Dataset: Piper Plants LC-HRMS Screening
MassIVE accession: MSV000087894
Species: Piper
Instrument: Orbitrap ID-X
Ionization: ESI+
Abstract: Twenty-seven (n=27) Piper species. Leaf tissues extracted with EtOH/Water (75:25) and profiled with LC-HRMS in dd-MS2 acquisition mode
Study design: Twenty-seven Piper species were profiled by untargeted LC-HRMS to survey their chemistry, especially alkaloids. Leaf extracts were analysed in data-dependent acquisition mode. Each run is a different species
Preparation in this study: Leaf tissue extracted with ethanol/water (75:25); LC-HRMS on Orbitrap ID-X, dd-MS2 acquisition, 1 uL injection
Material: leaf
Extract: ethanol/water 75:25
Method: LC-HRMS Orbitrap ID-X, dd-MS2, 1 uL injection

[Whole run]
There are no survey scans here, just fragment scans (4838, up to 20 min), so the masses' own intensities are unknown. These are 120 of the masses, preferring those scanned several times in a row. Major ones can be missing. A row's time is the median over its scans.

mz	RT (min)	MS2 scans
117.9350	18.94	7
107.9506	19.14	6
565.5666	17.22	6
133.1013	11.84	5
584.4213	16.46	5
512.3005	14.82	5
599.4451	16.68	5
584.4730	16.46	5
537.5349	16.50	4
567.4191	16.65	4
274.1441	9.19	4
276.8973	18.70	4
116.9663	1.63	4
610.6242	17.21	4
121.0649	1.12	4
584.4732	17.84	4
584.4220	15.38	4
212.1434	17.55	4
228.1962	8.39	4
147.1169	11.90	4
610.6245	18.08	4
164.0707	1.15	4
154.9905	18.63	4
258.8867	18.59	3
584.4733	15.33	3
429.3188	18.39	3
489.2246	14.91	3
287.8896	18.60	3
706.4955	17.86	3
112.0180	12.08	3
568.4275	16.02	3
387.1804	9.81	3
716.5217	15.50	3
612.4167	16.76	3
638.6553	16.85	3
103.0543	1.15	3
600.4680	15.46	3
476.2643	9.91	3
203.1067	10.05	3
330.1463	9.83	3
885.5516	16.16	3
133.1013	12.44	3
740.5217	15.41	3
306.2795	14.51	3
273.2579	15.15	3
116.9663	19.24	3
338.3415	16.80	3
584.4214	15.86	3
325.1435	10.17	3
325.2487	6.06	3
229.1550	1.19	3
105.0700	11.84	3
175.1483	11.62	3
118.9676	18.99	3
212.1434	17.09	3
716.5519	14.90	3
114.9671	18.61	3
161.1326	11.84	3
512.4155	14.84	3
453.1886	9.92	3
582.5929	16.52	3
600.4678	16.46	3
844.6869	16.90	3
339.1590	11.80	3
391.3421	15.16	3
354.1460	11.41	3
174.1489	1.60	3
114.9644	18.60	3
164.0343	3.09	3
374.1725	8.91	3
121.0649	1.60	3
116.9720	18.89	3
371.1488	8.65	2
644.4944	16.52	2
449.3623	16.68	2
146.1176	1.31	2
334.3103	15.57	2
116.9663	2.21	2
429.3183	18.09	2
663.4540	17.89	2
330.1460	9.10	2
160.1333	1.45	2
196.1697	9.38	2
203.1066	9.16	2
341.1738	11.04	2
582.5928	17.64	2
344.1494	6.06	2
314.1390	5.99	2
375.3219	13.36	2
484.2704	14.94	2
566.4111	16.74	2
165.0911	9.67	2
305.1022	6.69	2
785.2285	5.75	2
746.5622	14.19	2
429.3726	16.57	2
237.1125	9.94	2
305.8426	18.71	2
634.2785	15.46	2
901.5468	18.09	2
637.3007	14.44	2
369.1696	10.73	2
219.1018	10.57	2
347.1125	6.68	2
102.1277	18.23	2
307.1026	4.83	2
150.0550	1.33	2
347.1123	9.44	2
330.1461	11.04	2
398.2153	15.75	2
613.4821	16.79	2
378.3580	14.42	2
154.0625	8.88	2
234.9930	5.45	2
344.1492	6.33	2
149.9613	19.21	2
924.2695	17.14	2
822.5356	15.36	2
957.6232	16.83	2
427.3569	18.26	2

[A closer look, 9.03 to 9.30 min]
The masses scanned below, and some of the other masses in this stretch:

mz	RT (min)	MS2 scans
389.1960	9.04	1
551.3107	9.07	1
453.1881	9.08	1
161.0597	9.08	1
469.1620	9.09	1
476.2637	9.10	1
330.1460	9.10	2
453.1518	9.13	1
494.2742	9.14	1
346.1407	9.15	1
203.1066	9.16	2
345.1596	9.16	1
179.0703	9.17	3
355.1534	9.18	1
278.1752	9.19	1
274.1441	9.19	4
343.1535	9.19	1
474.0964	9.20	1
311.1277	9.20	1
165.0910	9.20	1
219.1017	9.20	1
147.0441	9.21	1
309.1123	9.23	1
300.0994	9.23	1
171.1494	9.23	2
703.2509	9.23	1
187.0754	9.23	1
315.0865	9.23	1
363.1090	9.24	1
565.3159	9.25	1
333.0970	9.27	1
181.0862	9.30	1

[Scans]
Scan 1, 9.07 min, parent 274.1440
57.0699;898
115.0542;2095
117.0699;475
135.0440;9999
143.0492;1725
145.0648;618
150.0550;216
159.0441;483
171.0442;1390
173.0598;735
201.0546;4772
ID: [M+H]+ of Piperlonguminine (C16H19NO3); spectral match. O1COc2ccc(C=CC=CC(=O)NCC(C)C)cc21.
Peak assignments:
  201.0546 C12H9O3+ (*C(=O)C=CC=Cc1ccc2c(c1)OCO2)
  173.0598 C11H9O2+ (*C=CC=Cc1ccc2c(c1)OCO2)
  171.0442 C11H7O2+ (C5H13NO lost)
  159.0441 C10H7O2+ (C6H13NO lost)
  150.0550 C8H8NO2+ (C8H12O lost)
  145.0648 C10H9O+ (C6H11NO2 lost)
  143.0492 C10H7O+ (C6H13NO2 lost)
  135.0440 C8H7O2+ (C8H13NO lost)
  117.0699 C9H9+ (C7H11NO3 lost)
  115.0542 C9H7+ (C7H13NO3 lost)
  57.0699 C4H9+ (*CC(C)C)

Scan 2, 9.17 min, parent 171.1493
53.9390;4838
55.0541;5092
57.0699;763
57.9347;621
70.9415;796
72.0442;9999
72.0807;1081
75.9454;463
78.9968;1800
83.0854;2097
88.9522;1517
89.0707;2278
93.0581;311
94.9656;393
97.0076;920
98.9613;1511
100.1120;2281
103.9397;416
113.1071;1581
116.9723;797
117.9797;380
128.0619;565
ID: Ion C9H19N2O+, likely [M+H]+ of C9H18N2O; structure open.
Ranked candidates for C9H18N2O [M+H]+:
  3-Cyclohexyl-1,1-dimethylurea, CN(C)C(=O)NC1CCCCC1: 0.31
  other: 0.69
Peak assignments:
  113.1071 C6H13N2+ (C3H6O lost)
  100.1120 C6H14N+ (C3H5NO lost)
  89.0707 C3H9N2O+ (C6H10 lost)
  83.0854 C6H11+ (C3H8N2O lost)
  72.0807 C4H10N+ (C5H9NO lost)
  72.0442 C3H6NO+ (C6H13N lost)
  57.0699 C4H9+ (C5H10N2O lost)
  55.0541 C4H7+ (C5H12N2O lost)

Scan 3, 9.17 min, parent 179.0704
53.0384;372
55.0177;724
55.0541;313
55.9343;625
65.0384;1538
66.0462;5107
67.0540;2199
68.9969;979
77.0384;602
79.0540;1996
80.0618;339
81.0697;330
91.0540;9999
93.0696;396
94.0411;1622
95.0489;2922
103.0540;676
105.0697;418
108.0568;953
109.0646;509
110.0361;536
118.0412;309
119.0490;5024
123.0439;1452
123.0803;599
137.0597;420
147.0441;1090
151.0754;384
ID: Ion formula C10H11O3+; adduct and structure open. Possibly formed in the source.
Peak assignments:
  147.0441 C9H7O2+ (CH4O lost)
  137.0597 C8H9O2+ (C2H2O lost)
  123.0803 C8H11O+ (C2O2 lost)
  123.0439 C7H7O2+ (C3H4O lost)
  119.0490 C8H7O+ (C2H4O2 lost)
  109.0646 C7H9O+ (C3H2O2 lost)
  105.0697 C8H9+ (C2H2O3 lost)
  103.0540 C8H7+ (C2H4O3 lost)
  95.0489 C6H7O+ (C4H4O2 lost)
  94.0411 C6H6O+•
  91.0540 C7H7+ (C3H4O3 lost)
  79.0540 C6H7+ (C4H4O3 lost)
  77.0384 C6H5+ (C4H6O3 lost)
  68.9969 C3HO2+ (C7H10O lost)
  67.0540 C5H7+ (C5H4O3 lost)
  65.0384 C5H5+ (C5H6O3 lost)
  55.0177 C3H3O+ (C7H8O2 lost)

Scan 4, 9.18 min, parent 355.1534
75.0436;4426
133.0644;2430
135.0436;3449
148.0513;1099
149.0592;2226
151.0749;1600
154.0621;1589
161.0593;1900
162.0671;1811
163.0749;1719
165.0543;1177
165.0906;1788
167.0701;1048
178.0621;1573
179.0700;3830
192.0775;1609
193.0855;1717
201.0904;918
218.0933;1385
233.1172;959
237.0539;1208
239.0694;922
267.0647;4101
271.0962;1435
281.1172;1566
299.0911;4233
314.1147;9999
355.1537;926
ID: Ion C21H23O5+, likely [M+H]+ of C21H22O5; structure open.
Peak assignments:
  355.1537 C21H23O5+ precursor
  314.1147 C18H18O5+•
  299.0911 C17H15O5+ (C4H8 lost)
  281.1172 C18H17O3+ (C3H6O2 lost)
  271.0962 C16H15O4+ (C5H8O lost)
  267.0647 C16H11O4+ (C5H12O lost)
  239.0694 C15H11O3+ (C6H12O2 lost)
  237.0539 C15H9O3+ (C6H14O2 lost)
  233.1172 C14H17O3+ (C7H6O2 lost)
  218.0933 C13H14O3+•
  201.0904 C13H13O2+ (C8H10O3 lost)
  193.0855 C11H13O3+ (C10H10O2 lost)
  192.0775 C11H12O3+•
  179.0700 C10H11O3+ (C11H12O2 lost)
  178.0621 C10H10O3+•
  167.0701 C9H11O3+ (C12H12O2 lost)
  165.0906 C10H13O2+ (C11H10O3 lost)
  165.0543 C9H9O3+ (C12H14O2 lost)
  163.0749 C10H11O2+ (C11H12O3 lost)
  162.0671 C10H10O2+•
  161.0593 C10H9O2+ (C11H14O3 lost)
  154.0621 C8H10O3+•
  151.0749 C9H11O2+
  149.0592 C9H9O2+
  148.0513 C9H8O2+•
  135.0436 C8H7O2+
  133.0644 C9H9O+
  75.0436 C3H7O2+

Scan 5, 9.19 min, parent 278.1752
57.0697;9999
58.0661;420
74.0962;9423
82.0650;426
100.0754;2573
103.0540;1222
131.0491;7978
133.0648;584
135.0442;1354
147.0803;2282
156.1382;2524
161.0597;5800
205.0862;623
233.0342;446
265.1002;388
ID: Tentatively 5-(1,3-benzodioxol-5-yl)-N-(2-methylpropyl)pentanamide, CC(C)CNC(=O)CCCCc1ccc2c(c1)OCO2 (C16H23NO3, [M+H]+).
Ranked candidates for C16H23NO3 [M+H]+:
  5-(1,3-benzodioxol-5-yl)-N-(2-methylpropyl)pentanamide, CC(C)CNC(=O)CCCCc1ccc2c(c1)OCO2: 0.58
  other: 0.42
Peak assignments:
  205.0862 C12H13O3+ (C4H11N lost)
  161.0597 C10H9O2+ (C6H15NO lost)
  156.1382 C9H18NO+ (C7H6O2 lost)
  147.0803 C10H11O+ (C6H13NO2 lost)
  135.0442 C8H7O2+ (C8H17NO lost)
  133.0648 C9H9O+ (C7H15NO2 lost)
  131.0491 C9H7O+ (C7H17NO2 lost)
  103.0540 C8H7+ (C8H17NO3 lost)
  100.0754 C5H10NO+ (C11H14O2 lost)
  82.0650 C5H8N+ (C11H16O3 lost)
  74.0962 C4H12N+
  57.0697 C4H9+

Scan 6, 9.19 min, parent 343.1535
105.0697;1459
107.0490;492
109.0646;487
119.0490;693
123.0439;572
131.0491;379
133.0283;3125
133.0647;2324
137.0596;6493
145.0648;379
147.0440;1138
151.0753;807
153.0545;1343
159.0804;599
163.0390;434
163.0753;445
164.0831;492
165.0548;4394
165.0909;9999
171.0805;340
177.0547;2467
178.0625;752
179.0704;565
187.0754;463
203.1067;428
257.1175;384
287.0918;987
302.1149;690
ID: Ion formula C20H23O5+; adduct and structure open.
Peak assignments:
  287.0918 C16H15O5+ (C4H8 lost)
  203.1067 C13H15O2+ (C7H8O3 lost)
  187.0754 C12H11O2+ (C8H12O3 lost)
  179.0704 C10H11O3+ (C10H12O2 lost)
  177.0547 C10H9O3+ (C10H14O2 lost)
  165.0909 C10H13O2+ (C10H10O3 lost)
  165.0548 C9H9O3+ (C11H14O2 lost)
  163.0753 C10H11O2+ (C10H12O3 lost)
  163.0390 C9H7O3+ (C11H16O2 lost)
  159.0804 C11H11O+ (C9H12O4 lost)
  153.0545 C8H9O3+ (C12H14O2 lost)
  151.0753 C9H11O2+ (C11H12O3 lost)
  147.0440 C9H7O2+ (C11H16O3 lost)
  137.0596 C8H9O2+
  133.0647 C9H9O+
  133.0283 C8H5O2+
  123.0439 C7H7O2+
  119.0490 C8H7O+
  109.0646 C7H9O+
  107.0490 C7H7O+
  105.0697 C8H9+

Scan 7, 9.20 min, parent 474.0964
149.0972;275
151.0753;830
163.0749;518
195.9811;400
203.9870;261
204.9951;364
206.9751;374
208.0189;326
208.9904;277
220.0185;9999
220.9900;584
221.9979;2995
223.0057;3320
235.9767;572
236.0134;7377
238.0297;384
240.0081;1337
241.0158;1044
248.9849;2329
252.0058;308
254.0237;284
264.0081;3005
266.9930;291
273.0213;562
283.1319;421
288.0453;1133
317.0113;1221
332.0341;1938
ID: Small ions: 151.0753 C9H11O2+. Formula candidates: C21H20N3O8S+ 0.47.

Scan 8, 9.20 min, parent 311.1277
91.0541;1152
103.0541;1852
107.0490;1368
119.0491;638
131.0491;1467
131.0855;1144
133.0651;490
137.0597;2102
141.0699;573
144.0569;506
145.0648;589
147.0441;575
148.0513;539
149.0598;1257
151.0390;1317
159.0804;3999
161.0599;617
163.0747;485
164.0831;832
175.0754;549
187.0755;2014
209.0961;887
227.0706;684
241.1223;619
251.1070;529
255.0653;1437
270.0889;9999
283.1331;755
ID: Ion formula C19H19O4+; adduct and structure open.
Peak assignments:
  283.1331 C18H19O3+ (CO lost)
  270.0889 C16H14O4+•
  255.0653 C15H11O4+ (C4H8 lost)
  251.1070 C17H15O2+ (C2H4O2 lost)
  241.1223 C16H17O2+ (C3H2O2 lost)
  227.0706 C14H11O3+ (C5H8O lost)
  209.0961 C15H13O+ (C4H6O3 lost)
  187.0755 C12H11O2+ (C7H8O2 lost)
  175.0754 C11H11O2+ (C8H8O2 lost)
  163.0747 C10H11O2+ (C9H8O2 lost)
  161.0599 C10H9O2+ (C9H10O2 lost)
  159.0804 C11H11O+ (C8H8O3 lost)
  151.0390 C8H7O3+ (C11H12O lost)
  149.0598 C9H9O2+ (C10H10O2 lost)
  147.0441 C9H7O2+ (C10H12O2 lost)
  145.0648 C10H9O+ (C9H10O3 lost)
  141.0699 C11H9+ (C8H10O4 lost)
  137.0597 C8H9O2+ (C11H10O2 lost)
  133.0651 C9H9O+ (C10H10O3 lost)
  131.0855 C10H11+ (C9H8O4 lost)
  131.0491 C9H7O+ (C10H12O3 lost)
  119.0491 C8H7O+ (C11H12O3 lost)
  107.0490 C7H7O+
  103.0541 C8H7+
  91.0541 C7H7+

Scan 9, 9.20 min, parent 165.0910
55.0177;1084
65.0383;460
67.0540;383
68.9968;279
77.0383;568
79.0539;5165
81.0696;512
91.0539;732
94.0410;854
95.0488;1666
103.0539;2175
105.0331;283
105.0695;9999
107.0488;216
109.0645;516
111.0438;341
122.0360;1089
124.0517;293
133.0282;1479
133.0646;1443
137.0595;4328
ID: Ion formula C10H13O2+; adduct and structure open. Likely class: Phenols.
Peak assignments:
  137.0595 C8H9O2+ (C2H4 lost)
  133.0646 C9H9O+ (CH4O lost)
  122.0360 C7H6O2+•
  109.0645 C7H9O+ (C3H4O lost)
  105.0695 C8H9+ (C2H4O2 lost)
  103.0539 C8H7+ (C2H6O2 lost)
  95.0488 C6H7O+ (C4H6O lost)
  91.0539 C7H7+ (C3H6O2 lost)
  81.0696 C6H9+ (C4H4O2 lost)
  79.0539 C6H7+ (C4H6O2 lost)
  77.0383 C6H5+ (C4H8O2 lost)
  65.0383 C5H5+ (C5H8O2 lost)
  55.0177 C3H3O+ (C7H10O lost)

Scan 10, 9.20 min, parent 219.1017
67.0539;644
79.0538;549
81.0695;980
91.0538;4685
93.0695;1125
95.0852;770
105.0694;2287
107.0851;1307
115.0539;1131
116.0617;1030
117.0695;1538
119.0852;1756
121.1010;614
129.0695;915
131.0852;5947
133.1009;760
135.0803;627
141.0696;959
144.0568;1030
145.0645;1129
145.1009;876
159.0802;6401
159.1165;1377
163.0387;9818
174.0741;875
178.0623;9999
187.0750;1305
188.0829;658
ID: Ion formula C13H15O3+; adduct and structure open.
Peak assignments:
  187.0750 C12H11O2+ (CH4O lost)
  178.0623 C10H10O3+•
  163.0387 C9H7O3+ (C4H8 lost)
  159.0802 C11H11O+ (C2H4O2 lost)
  145.1009 C11H13+ (C2H2O3 lost)
  145.0645 C10H9O+ (C3H6O2 lost)
  144.0568 C10H8O+•
  141.0696 C11H9+ (C2H6O3 lost)
  135.0803 C9H11O+ (C4H4O2 lost)
  133.1009 C10H13+ (C3H2O3 lost)
  131.0852 C10H11+ (C3H4O3 lost)
  129.0695 C10H9+ (C3H6O3 lost)
  121.1010 C9H13+ (C4H2O3 lost)
  119.0852 C9H11+ (C4H4O3 lost)
  117.0695 C9H9+ (C4H6O3 lost)
  116.0617 C9H8+•
  115.0539 C9H7+ (C4H8O3 lost)
  107.0851 C8H11+ (C5H4O3 lost)
  105.0694 C8H9+ (C5H6O3 lost)
  95.0852 C7H11+ (C6H4O3 lost)
  93.0695 C7H9+ (C6H6O3 lost)
  91.0538 C7H7+ (C6H8O3 lost)
  81.0695 C6H9+ (C7H6O3 lost)
  79.0538 C6H7+ (C7H8O3 lost)
  67.0539 C5H7+ (C8H8O3 lost)

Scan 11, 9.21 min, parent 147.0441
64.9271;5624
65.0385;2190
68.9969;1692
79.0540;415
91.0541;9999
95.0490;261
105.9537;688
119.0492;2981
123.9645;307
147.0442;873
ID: Ion formula C9H7O2+; adduct and structure open.
Peak assignments:
  147.0442 C9H7O2+ precursor
  119.0492 C8H7O+ (CO lost)
  91.0541 C7H7+ (C2O2 lost)
  68.9969 C3HO2+ (C6H6 lost)
  65.0385 C5H5+ (C4H2O2 lost)

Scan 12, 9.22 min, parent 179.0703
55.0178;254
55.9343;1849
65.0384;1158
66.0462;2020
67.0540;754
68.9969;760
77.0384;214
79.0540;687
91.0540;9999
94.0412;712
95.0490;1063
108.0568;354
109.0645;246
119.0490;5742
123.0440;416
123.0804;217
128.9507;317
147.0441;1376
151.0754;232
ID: Ion formula C10H11O3+; adduct and structure open. Possibly formed in the source.
Peak assignments:
  147.0441 C9H7O2+ (CH4O lost)
  123.0440 C7H7O2+ (C3H4O lost)
  119.0490 C8H7O+ (C2H4O2 lost)
  95.0490 C6H7O+ (C4H4O2 lost)
  91.0540 C7H7+ (C3H4O3 lost)
  79.0540 C6H7+ (C4H4O3 lost)
  68.9969 C3HO2+ (C7H10O lost)
  67.0540 C5H7+ (C5H4O3 lost)
  65.0384 C5H5+ (C5H6O3 lost)

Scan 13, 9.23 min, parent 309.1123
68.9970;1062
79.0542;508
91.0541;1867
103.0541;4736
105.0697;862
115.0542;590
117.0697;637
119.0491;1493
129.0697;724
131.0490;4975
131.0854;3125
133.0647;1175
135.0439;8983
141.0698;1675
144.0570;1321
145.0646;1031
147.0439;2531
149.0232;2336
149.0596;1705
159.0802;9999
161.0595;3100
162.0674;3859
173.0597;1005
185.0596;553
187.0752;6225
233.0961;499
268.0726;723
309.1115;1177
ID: Ion C19H17O4+, likely [M+H]+ of C19H16O4; structure open.
Peak assignments:
  309.1115 C19H17O4+ precursor
  233.0961 C17H13O+ (C2H4O3 lost)
  187.0752 C12H11O2+ (C7H6O2 lost)
  185.0596 C12H9O2+ (C7H8O2 lost)
  173.0597 C11H9O2+ (C8H8O2 lost)
  162.0674 C10H10O2+•
  161.0595 C10H9O2+ (C9H8O2 lost)
  159.0802 C11H11O+ (C8H6O3 lost)
  149.0596 C9H9O2+ (C10H8O2 lost)
  149.0232 C8H5O3+ (C11H12O lost)
  147.0439 C9H7O2+ (C10H10O2 lost)
  145.0646 C10H9O+ (C9H8O3 lost)
  144.0570 C10H8O+•
  141.0698 C11H9+ (C8H8O4 lost)
  135.0439 C8H7O2+ (C11H10O2 lost)
  133.0647 C9H9O+ (C10H8O3 lost)
  131.0854 C10H11+ (C9H6O4 lost)
  131.0490 C9H7O+ (C10H10O3 lost)
  129.0697 C10H9+ (C9H8O4 lost)
  119.0491 C8H7O+ (C11H10O3 lost)
  117.0697 C9H9+ (C10H8O4 lost)
  115.0542 C9H7+ (C10H10O4 lost)
  105.0697 C8H9+
  103.0541 C8H7+
  91.0541 C7H7+
  79.0542 C6H7+
  68.9970 C3HO2+

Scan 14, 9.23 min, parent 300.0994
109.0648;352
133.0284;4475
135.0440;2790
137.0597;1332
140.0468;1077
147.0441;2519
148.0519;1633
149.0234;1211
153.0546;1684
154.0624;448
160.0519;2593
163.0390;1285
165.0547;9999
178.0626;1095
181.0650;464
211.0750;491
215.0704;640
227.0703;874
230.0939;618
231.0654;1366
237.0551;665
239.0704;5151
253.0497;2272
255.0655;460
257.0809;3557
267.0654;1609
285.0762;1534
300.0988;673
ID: Reads as calcium adduct ion (CaC11H20N2O5+).

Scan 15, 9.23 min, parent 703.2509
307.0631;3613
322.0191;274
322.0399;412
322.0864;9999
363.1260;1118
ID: [2M+Na]+ of C20H20O5; a weak lead is Burchellin, C=CCC12C=C(OC)C(=O)C=C1OC(c1ccc3c(c1)OCO3)C2C or something close to it. Another ion of the same compound would help confirm this.
Peak assignments:
  363.1260 C13H24NaO10+
  307.0631 C9H16NaO10+

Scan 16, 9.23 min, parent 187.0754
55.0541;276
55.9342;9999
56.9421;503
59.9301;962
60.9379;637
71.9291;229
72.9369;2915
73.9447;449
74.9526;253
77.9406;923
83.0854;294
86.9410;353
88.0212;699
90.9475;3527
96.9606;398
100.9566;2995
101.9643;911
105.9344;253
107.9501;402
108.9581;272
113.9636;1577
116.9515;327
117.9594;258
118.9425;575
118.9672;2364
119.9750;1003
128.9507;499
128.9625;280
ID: Reads as inorganic or metal-containing ion.

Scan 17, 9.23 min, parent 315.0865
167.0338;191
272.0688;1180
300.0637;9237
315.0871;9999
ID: Ion C17H15O6+, likely [M+H]+ of C17H14O6; structure open.

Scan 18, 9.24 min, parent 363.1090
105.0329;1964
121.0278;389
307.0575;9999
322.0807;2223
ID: Formula candidates: C19H15N4O4+ 0.54. Assuming C19H15N4O4+: assigned ions: 322.0807 C17H12N3O4+, 105.0329 C7H5O+.

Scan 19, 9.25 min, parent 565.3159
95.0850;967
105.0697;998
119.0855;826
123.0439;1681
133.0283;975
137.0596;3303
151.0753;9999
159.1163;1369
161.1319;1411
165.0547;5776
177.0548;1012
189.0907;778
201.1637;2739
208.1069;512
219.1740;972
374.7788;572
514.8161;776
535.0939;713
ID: Tentative composition C34H45O7+.
Ranked candidates for C34H44O7 [M+H]+:
  COc1cc(C)c(O)c(CC=C(C)CC(=O)CC2(C)CCCC2(C)C23CC(c4c(O)cc(O)cc4O2)C(C)(C)O3)c1: 0.29
  COc1cc(C)c2c(c1)CCC(C)(CC(=O)CC1(C)CCCC1(C)C13CC(c4c(O)cc(O)cc4O1)C(C)(C)O3)O2: 0.04
  other: 0.67
Peak assignments:
  219.1740 C15H23O+
  201.1637 C15H21+
  189.0907 C12H13O2+
  177.0548 C10H9O3+
  165.0547 C9H9O3+
  161.1319 C12H17+
  159.1163 C12H15+
  151.0753 C9H11O2+
  137.0596 C8H9O2+
  133.0283 C8H5O2+
  123.0439 C7H7O2+
  119.0855 C9H11+
  105.0697 C8H9+
  95.0850 C7H11+

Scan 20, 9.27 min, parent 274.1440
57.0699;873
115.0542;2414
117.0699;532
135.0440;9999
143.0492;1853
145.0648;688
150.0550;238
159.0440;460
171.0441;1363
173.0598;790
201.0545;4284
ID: [M+H]+ of Piperlonguminine (C16H19NO3); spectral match. CC(C)CNC(=O)C=CC=Cc1ccc2c(c1)OCO2.
Peak assignments:
  201.0545 C12H9O3+ (*C(=O)C=CC=Cc1ccc2c(c1)OCO2)
  173.0598 C11H9O2+ (*C=CC=Cc1ccc2c(c1)OCO2)
  171.0441 C11H7O2+ (C5H13NO lost)
  159.0440 C10H7O2+ (C6H13NO lost)
  150.0550 C8H8NO2+ (C8H12O lost)
  145.0648 C10H9O+ (C6H11NO2 lost)
  143.0492 C10H7O+ (C6H13NO2 lost)
  135.0440 C8H7O2+ (C8H13NO lost)
  117.0699 C9H9+ (C7H11NO3 lost)
  115.0542 C9H7+ (C7H13NO3 lost)
  57.0699 C4H9+ (*CC(C)C)

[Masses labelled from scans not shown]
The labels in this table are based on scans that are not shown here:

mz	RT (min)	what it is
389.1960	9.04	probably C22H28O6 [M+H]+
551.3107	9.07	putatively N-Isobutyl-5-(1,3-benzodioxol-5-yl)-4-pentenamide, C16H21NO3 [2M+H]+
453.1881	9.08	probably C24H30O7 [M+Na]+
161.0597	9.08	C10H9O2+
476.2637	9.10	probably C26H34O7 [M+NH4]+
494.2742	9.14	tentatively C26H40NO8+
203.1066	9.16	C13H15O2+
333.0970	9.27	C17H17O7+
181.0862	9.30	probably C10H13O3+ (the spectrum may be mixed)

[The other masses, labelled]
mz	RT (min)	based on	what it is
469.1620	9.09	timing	probably [M+K]+ of the molecule that gives 453.1881 (C24H30O7)
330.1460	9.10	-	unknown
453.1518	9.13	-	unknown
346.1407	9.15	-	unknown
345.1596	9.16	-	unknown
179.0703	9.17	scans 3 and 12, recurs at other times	C10H11O3+ (perhaps background, or a peak's tail)
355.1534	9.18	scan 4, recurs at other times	probably C21H22O5 [M+H]+ (perhaps background, or a peak's tail)
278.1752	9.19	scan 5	tentatively 5-(1,3-benzodioxol-5-yl)-N-(2-methylpropyl)pentanamide, C16H23NO3 [M+H]+
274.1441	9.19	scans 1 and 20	putatively Piperlonguminine, C16H19NO3 [M+H]+
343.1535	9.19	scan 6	C20H23O5+
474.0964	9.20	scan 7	unknown
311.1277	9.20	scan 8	C19H19O4+
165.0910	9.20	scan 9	C10H13O2+
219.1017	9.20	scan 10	C13H15O3+
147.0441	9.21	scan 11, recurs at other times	C9H7O2+ (perhaps background, or a peak's tail)
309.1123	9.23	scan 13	probably C19H16O4 [M+H]+
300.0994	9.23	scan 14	probably a calcium adduct ion
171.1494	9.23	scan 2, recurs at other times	probably C9H18N2O [M+H]+ (perhaps background, or a peak's tail)
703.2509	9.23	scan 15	tentatively Burchellin or an isomer, C20H20O5 [2M+Na]+
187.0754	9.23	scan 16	probably an inorganic or metal-containing ion
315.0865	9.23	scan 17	probably C17H14O6 [M+H]+
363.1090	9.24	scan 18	unknown
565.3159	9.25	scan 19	tentatively C34H45O7+

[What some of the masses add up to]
- At 9.08 min, 2 masses probably come from one molecule, C24H30O7: 453.1881 [M+Na]+ and 469.1620 [M+K]+.